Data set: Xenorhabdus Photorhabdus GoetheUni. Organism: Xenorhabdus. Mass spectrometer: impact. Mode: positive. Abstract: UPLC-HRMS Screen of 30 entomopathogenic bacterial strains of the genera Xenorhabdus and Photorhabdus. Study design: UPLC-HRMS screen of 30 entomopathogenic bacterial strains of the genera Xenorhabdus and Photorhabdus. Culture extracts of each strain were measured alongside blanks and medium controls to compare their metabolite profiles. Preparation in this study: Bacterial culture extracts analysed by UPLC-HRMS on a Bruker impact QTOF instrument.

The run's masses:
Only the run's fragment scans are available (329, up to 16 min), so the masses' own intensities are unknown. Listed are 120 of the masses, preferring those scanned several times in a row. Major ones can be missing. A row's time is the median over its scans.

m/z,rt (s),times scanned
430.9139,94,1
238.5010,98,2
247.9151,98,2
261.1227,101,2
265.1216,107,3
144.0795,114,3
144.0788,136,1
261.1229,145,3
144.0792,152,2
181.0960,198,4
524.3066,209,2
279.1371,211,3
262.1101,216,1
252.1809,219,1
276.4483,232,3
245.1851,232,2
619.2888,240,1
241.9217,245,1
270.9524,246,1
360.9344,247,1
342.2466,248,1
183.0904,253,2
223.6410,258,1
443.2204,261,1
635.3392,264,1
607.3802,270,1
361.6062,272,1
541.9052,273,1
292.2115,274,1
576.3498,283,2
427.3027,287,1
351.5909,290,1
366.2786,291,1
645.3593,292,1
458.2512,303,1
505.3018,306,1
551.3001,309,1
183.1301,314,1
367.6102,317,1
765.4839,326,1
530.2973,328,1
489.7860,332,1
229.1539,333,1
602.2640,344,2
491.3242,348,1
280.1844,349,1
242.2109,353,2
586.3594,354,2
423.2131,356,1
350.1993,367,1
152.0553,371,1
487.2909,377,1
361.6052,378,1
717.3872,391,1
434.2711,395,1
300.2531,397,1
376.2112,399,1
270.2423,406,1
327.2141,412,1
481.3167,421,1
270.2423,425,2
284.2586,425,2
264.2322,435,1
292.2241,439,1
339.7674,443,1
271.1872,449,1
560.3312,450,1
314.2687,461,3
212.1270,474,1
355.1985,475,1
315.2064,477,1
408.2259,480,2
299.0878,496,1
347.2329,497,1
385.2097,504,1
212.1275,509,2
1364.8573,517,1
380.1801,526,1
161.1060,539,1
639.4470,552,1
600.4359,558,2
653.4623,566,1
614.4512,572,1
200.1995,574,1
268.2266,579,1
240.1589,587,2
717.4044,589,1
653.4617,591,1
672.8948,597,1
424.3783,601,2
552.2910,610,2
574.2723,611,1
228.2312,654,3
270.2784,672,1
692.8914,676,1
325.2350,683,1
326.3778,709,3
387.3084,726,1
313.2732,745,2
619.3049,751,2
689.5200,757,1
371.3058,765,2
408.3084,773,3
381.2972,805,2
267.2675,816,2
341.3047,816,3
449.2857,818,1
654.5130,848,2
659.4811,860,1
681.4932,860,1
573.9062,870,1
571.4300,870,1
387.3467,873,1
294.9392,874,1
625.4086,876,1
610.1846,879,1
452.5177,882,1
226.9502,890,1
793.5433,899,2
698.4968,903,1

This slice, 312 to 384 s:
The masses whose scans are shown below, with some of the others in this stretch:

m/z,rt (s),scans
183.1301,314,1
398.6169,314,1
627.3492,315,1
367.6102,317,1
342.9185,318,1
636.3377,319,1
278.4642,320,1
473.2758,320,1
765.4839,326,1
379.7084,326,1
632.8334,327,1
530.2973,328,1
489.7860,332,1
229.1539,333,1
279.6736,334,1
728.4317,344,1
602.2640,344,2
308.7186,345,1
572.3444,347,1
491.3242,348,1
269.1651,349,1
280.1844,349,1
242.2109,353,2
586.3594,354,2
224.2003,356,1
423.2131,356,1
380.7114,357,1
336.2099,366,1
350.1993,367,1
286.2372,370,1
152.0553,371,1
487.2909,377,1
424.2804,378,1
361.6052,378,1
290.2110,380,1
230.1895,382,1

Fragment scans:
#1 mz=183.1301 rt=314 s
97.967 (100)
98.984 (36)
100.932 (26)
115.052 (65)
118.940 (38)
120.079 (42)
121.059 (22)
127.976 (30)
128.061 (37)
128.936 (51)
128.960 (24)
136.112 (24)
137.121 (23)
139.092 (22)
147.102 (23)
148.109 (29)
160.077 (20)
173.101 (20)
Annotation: No confident formula. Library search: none.

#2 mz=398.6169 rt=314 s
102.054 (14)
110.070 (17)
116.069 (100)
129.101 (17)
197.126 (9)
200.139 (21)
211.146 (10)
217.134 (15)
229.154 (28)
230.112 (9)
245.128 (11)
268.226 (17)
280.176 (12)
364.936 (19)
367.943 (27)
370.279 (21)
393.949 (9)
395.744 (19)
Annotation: Fragments with one fitting formula: 116.069 C5H10NO2+, 102.054 C4H8NO2+. No confident formula. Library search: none.

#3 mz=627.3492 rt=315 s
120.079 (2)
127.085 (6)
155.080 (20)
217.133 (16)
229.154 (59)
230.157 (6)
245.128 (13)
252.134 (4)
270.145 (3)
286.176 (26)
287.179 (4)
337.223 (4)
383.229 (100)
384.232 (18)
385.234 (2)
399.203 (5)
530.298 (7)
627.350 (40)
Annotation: [M+H]+ of C32H46N6O7; probably Isoleucine, L-prolyl-phenylalanyl-prolylglycyl-prolyl-, CCC(C)C(NC(=O)C1CCCN1C(=O)CNC(=O)C1CCCN1C(=O)C(Cc1ccccc1)NC(=O)C1CCCN1)C(=O)O or a near isomer. Estimated probability 0.71. Likely class: Polypeptides.
Peak formulas, by exact mass:
  127.085: C6H11N2O+
  155.080: C7H11N2O2+
  217.133: C13H17N2O+
  399.203: C21H27N4O4+
  530.298: C27H40N5O6+ (loss of C5H7NO)
  627.350: C32H47N6O7+ precursor

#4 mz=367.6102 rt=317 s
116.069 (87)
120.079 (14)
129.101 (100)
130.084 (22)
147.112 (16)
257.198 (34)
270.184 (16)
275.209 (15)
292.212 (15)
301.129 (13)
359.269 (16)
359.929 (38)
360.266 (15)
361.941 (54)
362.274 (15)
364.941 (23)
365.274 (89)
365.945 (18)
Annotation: Fragments with one fitting formula: 116.069 C5H10NO2+. No confident formula. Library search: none.

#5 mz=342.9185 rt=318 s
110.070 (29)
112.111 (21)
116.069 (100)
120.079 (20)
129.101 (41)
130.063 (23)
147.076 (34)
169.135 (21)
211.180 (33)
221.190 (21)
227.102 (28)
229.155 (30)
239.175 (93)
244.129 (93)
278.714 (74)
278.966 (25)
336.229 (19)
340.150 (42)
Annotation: Fragments with one fitting formula: 116.069 C5H10NO2+, 112.111 C7H14N+. No confident formula. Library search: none.

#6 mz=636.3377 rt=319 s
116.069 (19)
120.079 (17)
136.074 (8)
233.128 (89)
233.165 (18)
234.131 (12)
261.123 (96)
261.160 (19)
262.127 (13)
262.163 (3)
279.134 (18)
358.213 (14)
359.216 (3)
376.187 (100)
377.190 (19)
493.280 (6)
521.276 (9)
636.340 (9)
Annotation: Likely formula C34H45N5O7 ([M+H]+, ion C34H46N5O7+). Estimated probability 1.00.
Peak formulas, by exact mass:
  116.069: C5H10NO2+
  120.079: C8H10N+
  136.074: C8H10NO+
  233.165: C14H21N2O+
  521.276: C29H37N4O5+
  636.340: C34H46N5O7+ precursor
Possible structures for C34H45N5O7 [M+H]+ (probability):
  CCC(C)C(NC(=O)C(N)Cc1ccccc1)C(=O)N1CCCC1C(=O)NC(Cc1ccc(O)cc1)C(=O)N1CCCC1C(=O)O (in silico) (0.07)
  CC(C)CC(NC(=O)C(N)Cc1ccccc1)C(=O)N1CCCC1C(=O)NC(Cc1ccc(O)cc1)C(=O)N1CCCC1C(=O)O (in silico) (0.05)
  none of these (0.88)

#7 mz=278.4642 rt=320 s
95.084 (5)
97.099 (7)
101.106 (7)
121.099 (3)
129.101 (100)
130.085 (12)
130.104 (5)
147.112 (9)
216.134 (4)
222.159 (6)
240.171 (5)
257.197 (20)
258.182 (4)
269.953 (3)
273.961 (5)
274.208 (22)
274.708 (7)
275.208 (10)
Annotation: No confident formula. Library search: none.

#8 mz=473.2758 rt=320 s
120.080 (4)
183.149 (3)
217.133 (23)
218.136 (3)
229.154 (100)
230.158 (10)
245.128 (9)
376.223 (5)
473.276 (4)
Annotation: Likely formula C25H36N4O5 ([M+H]+, ion C25H37N4O5+). Estimated probability 1.00. Likely class: Polypeptides.
Peak formulas, by exact mass:
  120.080: C8H10N+
  217.133: C13H17N2O+
  473.276: C25H37N4O5+ precursor
Possible structures for C25H36N4O5 [M+H]+ (probability):
  CCC(C)C(NC(=O)C1CCCN1C(=O)C(Cc1ccccc1)NC(=O)C1CCCN1)C(=O)O (in silico) (0.19)
  CC(C)CC(NC(=O)C1CCCN1C(=O)C(Cc1ccccc1)NC(=O)C1CCCN1)C(=O)O (in silico) (0.03)
  none of these (0.78)

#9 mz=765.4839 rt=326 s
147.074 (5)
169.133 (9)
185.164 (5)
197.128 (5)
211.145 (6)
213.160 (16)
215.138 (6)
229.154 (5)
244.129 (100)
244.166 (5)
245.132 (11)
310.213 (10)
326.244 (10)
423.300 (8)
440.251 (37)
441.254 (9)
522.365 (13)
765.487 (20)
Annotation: Likely formula C37H64N8O9 ([M+H]+, ion C37H65N8O9+). Estimated probability 0.74.
Peak formulas, by exact mass:
  147.074: C5H11N2O3+
  169.133: C9H17N2O+
  185.164: C10H21N2O+
  197.128: C10H17N2O2+
  211.145: C16H19+
  215.138: C10H19N2O3+
  244.166: C16H22NO+
  765.487: C37H65N8O9+ precursor

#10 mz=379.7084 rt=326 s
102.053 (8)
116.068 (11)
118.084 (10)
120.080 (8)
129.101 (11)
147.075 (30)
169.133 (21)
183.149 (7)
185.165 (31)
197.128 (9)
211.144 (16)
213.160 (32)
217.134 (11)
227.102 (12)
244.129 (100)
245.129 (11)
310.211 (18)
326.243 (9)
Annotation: Fragments with one fitting formula: 118.084 C5H12NO2+, 116.068 C5H10NO2+, 102.053 C4H8NO2+. No confident formula. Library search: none.

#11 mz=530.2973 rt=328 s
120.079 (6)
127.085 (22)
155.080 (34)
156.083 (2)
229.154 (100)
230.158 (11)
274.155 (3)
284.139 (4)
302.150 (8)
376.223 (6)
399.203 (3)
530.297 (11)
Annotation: Likely formula C27H39N5O6 ([M+H]+, ion C27H40N5O6+). Estimated probability 0.99. Likely class: Polypeptides.
Peak formulas, by exact mass:
  120.079: C8H10N+
  127.085: C6H11N2O+
  155.080: C7H11N2O2+
  302.150: C16H20N3O3+
  530.297: C27H40N5O6+ precursor
Possible structures for C27H39N5O6 [M+H]+ (probability):
  CCC(C)C(NC(=O)C1CCCN1C(=O)C(Cc1ccccc1)NC(=O)C1CCCN1C(=O)CN)C(=O)O (0.49)
  CC(C)CC(NC(=O)C1CCCN1C(=O)C(Cc1ccccc1)NC(=O)C1CCCN1C(=O)CN)C(=O)O (0.21)
  none of these (0.30)

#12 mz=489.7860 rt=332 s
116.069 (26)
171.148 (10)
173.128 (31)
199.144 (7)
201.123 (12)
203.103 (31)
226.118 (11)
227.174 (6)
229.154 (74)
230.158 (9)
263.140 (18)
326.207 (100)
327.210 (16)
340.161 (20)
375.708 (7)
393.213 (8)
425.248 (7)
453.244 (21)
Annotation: Fragments with one fitting formula: 116.069 C5H10NO2+. No confident formula. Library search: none.

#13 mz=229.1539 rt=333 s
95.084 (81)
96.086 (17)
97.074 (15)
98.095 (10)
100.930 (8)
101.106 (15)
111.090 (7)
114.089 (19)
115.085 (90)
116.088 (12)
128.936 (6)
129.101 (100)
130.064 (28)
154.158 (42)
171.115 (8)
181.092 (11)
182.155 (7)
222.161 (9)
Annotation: The ion is C11H21N2O3+. Estimated probability 0.93.
Peak formulas, by exact mass:
  95.084: C7H11+
  97.074: C5H9N2+
  98.095: C6H12N+
  101.106: C5H13N2+
  111.090: C6H11N2+
  114.089: C6H12NO+
  115.085: C5H11N2O+
  129.101: C6H13N2O+
  130.064: C9H8N+
  154.158: C10H20N+ (loss of CHNO3)

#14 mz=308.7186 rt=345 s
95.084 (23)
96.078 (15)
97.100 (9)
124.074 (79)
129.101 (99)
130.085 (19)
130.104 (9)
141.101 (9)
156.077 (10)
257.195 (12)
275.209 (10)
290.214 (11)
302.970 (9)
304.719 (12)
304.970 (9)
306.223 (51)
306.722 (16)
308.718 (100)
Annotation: Fragments with one fitting formula: 97.100 C7H13+. No confident formula. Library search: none.

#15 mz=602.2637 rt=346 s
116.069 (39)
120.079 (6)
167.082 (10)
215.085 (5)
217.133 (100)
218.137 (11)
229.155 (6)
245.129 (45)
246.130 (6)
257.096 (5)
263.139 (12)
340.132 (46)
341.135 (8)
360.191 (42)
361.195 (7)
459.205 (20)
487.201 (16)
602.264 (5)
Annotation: Likely formula C29H39N5O7S ([M+H]+, ion C29H40N5O7S+). Estimated probability 0.98. Likely class: Polypeptides.
Peak formulas, by exact mass:
  116.069: C5H10NO2+
  120.079: C8H10N+
  602.264: C29H40N5O7S+ precursor
Possible structures for C29H39N5O7S [M+H]+ (probability):
  CSCCC(NC(=O)C1CCC(=O)N1)C(=O)N1CCCC1C(=O)NC(Cc1ccccc1)C(=O)N1CCCC1C(=O)O (in silico) (0.21)
  none of these (0.79)

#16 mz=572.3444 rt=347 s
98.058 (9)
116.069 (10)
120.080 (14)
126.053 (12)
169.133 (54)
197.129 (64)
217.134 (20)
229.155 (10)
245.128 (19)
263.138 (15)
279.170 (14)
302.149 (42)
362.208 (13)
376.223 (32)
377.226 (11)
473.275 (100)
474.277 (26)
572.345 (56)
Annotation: Tentatively CC(C)CC(NC(=O)C(Cc1ccccc1)NC(=O)C1CCCN1C(=O)C1CCCN1C(=O)C(N)C(C)C)C(=O)O or a related isomer (C30H45N5O6, [M+H]+). Estimated probability 0.51.
Peak formulas, by exact mass:
  98.058: C5H8NO+
  116.069: C5H10NO2+
  120.080: C8H10N+
  169.133: C9H17N2O+
  217.134: C13H17N2O+
  229.155: C16H21O+
  473.275: C25H37N4O5+ (loss of C5H9NO)
  572.345: C30H46N5O6+ precursor

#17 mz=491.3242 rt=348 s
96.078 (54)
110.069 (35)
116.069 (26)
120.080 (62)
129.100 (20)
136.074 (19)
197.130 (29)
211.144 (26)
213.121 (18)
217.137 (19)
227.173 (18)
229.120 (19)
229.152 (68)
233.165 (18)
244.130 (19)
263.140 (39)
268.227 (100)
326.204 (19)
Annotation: Fragments with one fitting formula: 116.069 C5H10NO2+. No confident formula. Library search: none.

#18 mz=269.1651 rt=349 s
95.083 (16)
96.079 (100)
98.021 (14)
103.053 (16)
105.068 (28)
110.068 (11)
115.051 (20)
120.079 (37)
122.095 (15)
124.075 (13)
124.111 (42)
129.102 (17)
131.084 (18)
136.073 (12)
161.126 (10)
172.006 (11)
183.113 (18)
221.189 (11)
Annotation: Ion formula probably C17H21N2O+. A better scan would help confirm this. Estimated probability 0.72.
Peak formulas, by exact mass:
  95.083: C7H11+
  96.079: C6H10N+
  103.053: C8H7+
  105.068: C8H9+
  120.079: C8H10N+
  122.095: C8H12N+
  124.075: C7H10NO+
  124.111: C8H14N+
  129.102: C6H13N2O+
  131.084: C10H11+
  136.073: C8H10NO+
  183.113: C14H15+ (loss of C3H6N2O)

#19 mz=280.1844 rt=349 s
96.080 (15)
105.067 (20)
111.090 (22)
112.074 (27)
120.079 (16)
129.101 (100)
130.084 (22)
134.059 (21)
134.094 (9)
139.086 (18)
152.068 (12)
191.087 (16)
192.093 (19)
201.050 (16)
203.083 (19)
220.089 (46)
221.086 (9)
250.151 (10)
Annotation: No confident formula. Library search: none.

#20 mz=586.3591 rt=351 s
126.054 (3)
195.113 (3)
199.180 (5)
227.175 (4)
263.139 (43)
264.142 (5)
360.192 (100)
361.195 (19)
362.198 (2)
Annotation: Tentatively CC(C)CC(N)C(=O)NC(CC(C)C)C(=O)N1CCCC1C(=O)N1CCCC1C(=O)NC(Cc1ccccc1)C(=O)O or a related isomer (C31H47N5O6, [M+H]+). Estimated probability 0.52. Likely class: Polypeptides.
Peak formulas, by exact mass:
  199.180: C11H23N2O+
  360.192: C19H26N3O4+
Possible structures for C31H47N5O6 [M+H]+ (probability):
  CC(C)CC(N)C(=O)NC(CC(C)C)C(=O)N1CCCC1C(=O)N1CCCC1C(=O)NC(Cc1ccccc1)C(=O)O (0.18)
  CCC(C)C(N)C(=O)NC(C(=O)N1CCCC1C(=O)N1CCCC1C(=O)NC(Cc1ccccc1)C(=O)O)C(C)CC (in silico) (0.03)
  none of these (0.79)

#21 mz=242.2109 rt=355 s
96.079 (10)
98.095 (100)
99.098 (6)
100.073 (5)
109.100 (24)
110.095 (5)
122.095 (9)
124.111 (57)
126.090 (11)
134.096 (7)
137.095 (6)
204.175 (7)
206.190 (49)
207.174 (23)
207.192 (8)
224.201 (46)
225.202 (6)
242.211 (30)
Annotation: Likely formula C14H27NO2 ([M+H]+, ion C14H28NO2+). Estimated probability 0.94.
Peak formulas, by exact mass:
  96.079: C6H10N+
  98.095: C6H12N+
  100.073: C5H10NO+
  109.100: C8H13+
  110.095: C7H12N+
  122.095: C8H12N+
  124.111: C8H14N+
  126.090: C7H12NO+
  206.190: C14H24N+ (loss of 2 H2O)
  207.174: C14H23O+ (loss of H2O + NH3)
  224.201: C14H26NO+ (loss of H2O)
  242.211: C14H28NO2+ precursor

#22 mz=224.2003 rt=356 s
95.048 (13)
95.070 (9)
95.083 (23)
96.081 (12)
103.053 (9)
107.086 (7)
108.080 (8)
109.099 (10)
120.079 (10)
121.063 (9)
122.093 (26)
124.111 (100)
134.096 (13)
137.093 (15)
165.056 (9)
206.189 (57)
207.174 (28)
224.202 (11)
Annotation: Elutes with scan 21, and together they fit one molecule, C14H27NO2, as [M+H]+ there and [M+H-H2O]+ here. So this ion is probably C14H26NO+.
Peak formulas, by exact mass:
  95.048: C6H7O+
  95.083: C7H11+
  96.081: C6H10N+
  103.053: C8H7+
  107.086: C8H11+
  108.080: C7H10N+
  109.099: C8H13+
  120.079: C8H10N+
  121.063: C8H9O+
  124.111: C8H14N+
  206.189: C14H24N+ (loss of H2O)
  207.174: C14H23O+ (loss of NH3)

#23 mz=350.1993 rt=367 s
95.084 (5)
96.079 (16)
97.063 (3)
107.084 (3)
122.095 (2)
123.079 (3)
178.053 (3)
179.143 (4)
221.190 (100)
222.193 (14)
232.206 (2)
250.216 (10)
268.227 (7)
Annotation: Tentative formulas, best first: C16H32NO5S+ 0.17. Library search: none.

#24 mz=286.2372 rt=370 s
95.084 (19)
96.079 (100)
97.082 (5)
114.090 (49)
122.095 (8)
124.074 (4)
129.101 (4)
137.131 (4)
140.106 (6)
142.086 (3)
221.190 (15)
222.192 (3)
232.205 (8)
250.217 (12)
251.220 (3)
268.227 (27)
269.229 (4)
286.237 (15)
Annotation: Likely formula C16H31NO3 ([M+H]+, ion C16H32NO3+). Estimated probability 0.85.
Peak formulas, by exact mass:
  95.084: C7H11+
  96.079: C6H10N+
  114.090: C6H12NO+
  122.095: C8H12N+
  124.074: C7H10NO+
  137.131: C10H17+
  140.106: C8H14NO+
  221.190: C15H25O+
  232.205: C16H26N+ (loss of 3 H2O)
  250.217: C16H28NO+ (loss of 2 H2O)
  268.227: C16H30NO2+ (loss of H2O)
  286.237: C16H32NO3+ precursor

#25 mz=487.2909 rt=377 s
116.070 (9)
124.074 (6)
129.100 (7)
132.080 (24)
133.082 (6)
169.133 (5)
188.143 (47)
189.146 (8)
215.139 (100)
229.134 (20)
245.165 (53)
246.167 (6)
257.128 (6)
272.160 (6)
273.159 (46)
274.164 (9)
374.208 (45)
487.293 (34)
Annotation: Likely formula C26H38N4O5 ([M+H]+, ion C26H39N4O5+). Estimated probability 0.76.
Peak formulas, by exact mass:
  116.070: C5H10NO2+
  124.074: C7H10NO+
  129.100: C6H13N2O+
  132.080: C9H10N+
  169.133: C9H17N2O+
  188.143: C13H18N+
  245.165: C15H21N2O+
  273.159: C16H21N2O2+

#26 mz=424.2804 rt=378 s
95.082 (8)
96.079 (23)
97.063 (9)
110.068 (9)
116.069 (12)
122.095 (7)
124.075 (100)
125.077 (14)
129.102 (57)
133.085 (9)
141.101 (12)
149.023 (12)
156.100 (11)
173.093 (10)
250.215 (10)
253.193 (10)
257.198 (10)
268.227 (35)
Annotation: Fragments with one fitting formula: 116.069 C5H10NO2+. No confident formula. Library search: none.

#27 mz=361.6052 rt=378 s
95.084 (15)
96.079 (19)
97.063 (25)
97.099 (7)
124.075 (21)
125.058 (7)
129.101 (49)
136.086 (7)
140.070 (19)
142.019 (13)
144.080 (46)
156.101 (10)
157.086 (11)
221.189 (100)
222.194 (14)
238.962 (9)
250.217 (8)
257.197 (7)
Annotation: Fragments with one fitting formula: 97.099 C7H13+. No confident formula. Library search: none.

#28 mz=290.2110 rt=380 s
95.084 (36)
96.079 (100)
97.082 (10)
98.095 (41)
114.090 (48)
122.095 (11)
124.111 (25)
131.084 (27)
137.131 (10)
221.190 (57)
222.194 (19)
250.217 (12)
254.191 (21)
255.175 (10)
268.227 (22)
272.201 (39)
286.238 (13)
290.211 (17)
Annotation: Likely formula C18H27NO2 ([M+H]+, ion C18H28NO2+). Estimated probability 0.82.
Peak formulas, by exact mass:
  95.084: C7H11+
  96.079: C6H10N+
  98.095: C6H12N+
  114.090: C6H12NO+
  122.095: C8H12N+
  124.111: C8H14N+
  131.084: C10H11+
  137.131: C10H17+
  221.190: C15H25O+ (loss of C3H3NO)
  255.175: C18H23O+ (loss of H2O + NH3)
  272.201: C18H26NO+ (loss of H2O)
  290.211: C18H28NO2+ precursor

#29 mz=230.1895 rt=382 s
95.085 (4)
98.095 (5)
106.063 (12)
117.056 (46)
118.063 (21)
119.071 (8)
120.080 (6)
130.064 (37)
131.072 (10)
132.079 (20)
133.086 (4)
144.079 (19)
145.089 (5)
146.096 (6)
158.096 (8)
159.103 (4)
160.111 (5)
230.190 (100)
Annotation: The ion is C16H24N+. Estimated probability 1.00.
Peak formulas, by exact mass:
  95.085: C7H11+
  98.095: C6H12N+
  106.063: C7H8N+
  118.063: C8H8N+
  120.080: C8H10N+
  130.064: C9H8N+
  132.079: C9H10N+ (loss of C7H14)
  144.079: C10H10N+ (loss of C6H14)
  146.096: C10H12N+ (loss of C6H12)
  158.096: C11H12N+ (loss of C5H12)
  160.111: C11H14N+ (loss of C5H10)
  230.190: C16H24N+ precursor

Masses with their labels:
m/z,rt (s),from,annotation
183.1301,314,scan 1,unknown
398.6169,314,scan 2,unknown
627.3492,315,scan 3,"likely Isoleucine, L-prolyl-phenylalanyl-prolylglycyl-prolyl- or an isomer, C32H46N6O7 [M+H]+"
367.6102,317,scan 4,unknown
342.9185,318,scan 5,unknown
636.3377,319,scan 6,probably C34H45N5O7 [M+H]+
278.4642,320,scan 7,unknown
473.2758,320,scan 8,probably C25H36N4O5 [M+H]+
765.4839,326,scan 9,probably C37H64N8O9 [M+H]+
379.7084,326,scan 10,unknown
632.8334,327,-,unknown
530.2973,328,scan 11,probably C27H39N5O6 [M+H]+
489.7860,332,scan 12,unknown
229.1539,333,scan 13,C11H21N2O3+
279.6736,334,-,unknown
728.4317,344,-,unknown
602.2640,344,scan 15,probably C29H39N5O7S [M+H]+
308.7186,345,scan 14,unknown
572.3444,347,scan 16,"tentatively CC(C)CC(NC(=O)C(Cc1ccccc1)NC(=O)C1CCCN1C(=O)C1CCCN1C(=O)C(N)C(C)C)C(=O)O or an isomer, C30H45N5O6 [M+H]+"
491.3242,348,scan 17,unknown
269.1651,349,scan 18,tentatively C17H21N2O+
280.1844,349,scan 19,unknown
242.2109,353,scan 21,probably C14H27NO2 [M+H]+
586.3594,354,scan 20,"tentatively CC(C)CC(N)C(=O)NC(CC(C)C)C(=O)N1CCCC1C(=O)N1CCCC1C(=O)NC(Cc1ccccc1)C(=O)O or an isomer, C31H47N5O6 [M+H]+"
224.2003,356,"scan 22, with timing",probably [M+H-H2O]+ of the molecule that gives 242.2109 (C14H27NO2)
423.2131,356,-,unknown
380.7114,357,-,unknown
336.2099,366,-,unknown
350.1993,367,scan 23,unknown
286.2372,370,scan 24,probably C16H31NO3 [M+H]+
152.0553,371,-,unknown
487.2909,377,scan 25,probably C26H38N4O5 [M+H]+
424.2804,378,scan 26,unknown
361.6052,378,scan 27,unknown
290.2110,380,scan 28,probably C18H27NO2 [M+H]+
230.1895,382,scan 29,C16H24N+

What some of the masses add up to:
- At 353 s, 2 masses probably come from one molecule, C14H27NO2: 242.2109 [M+H]+ and 224.2003 [M+H-H2O]+.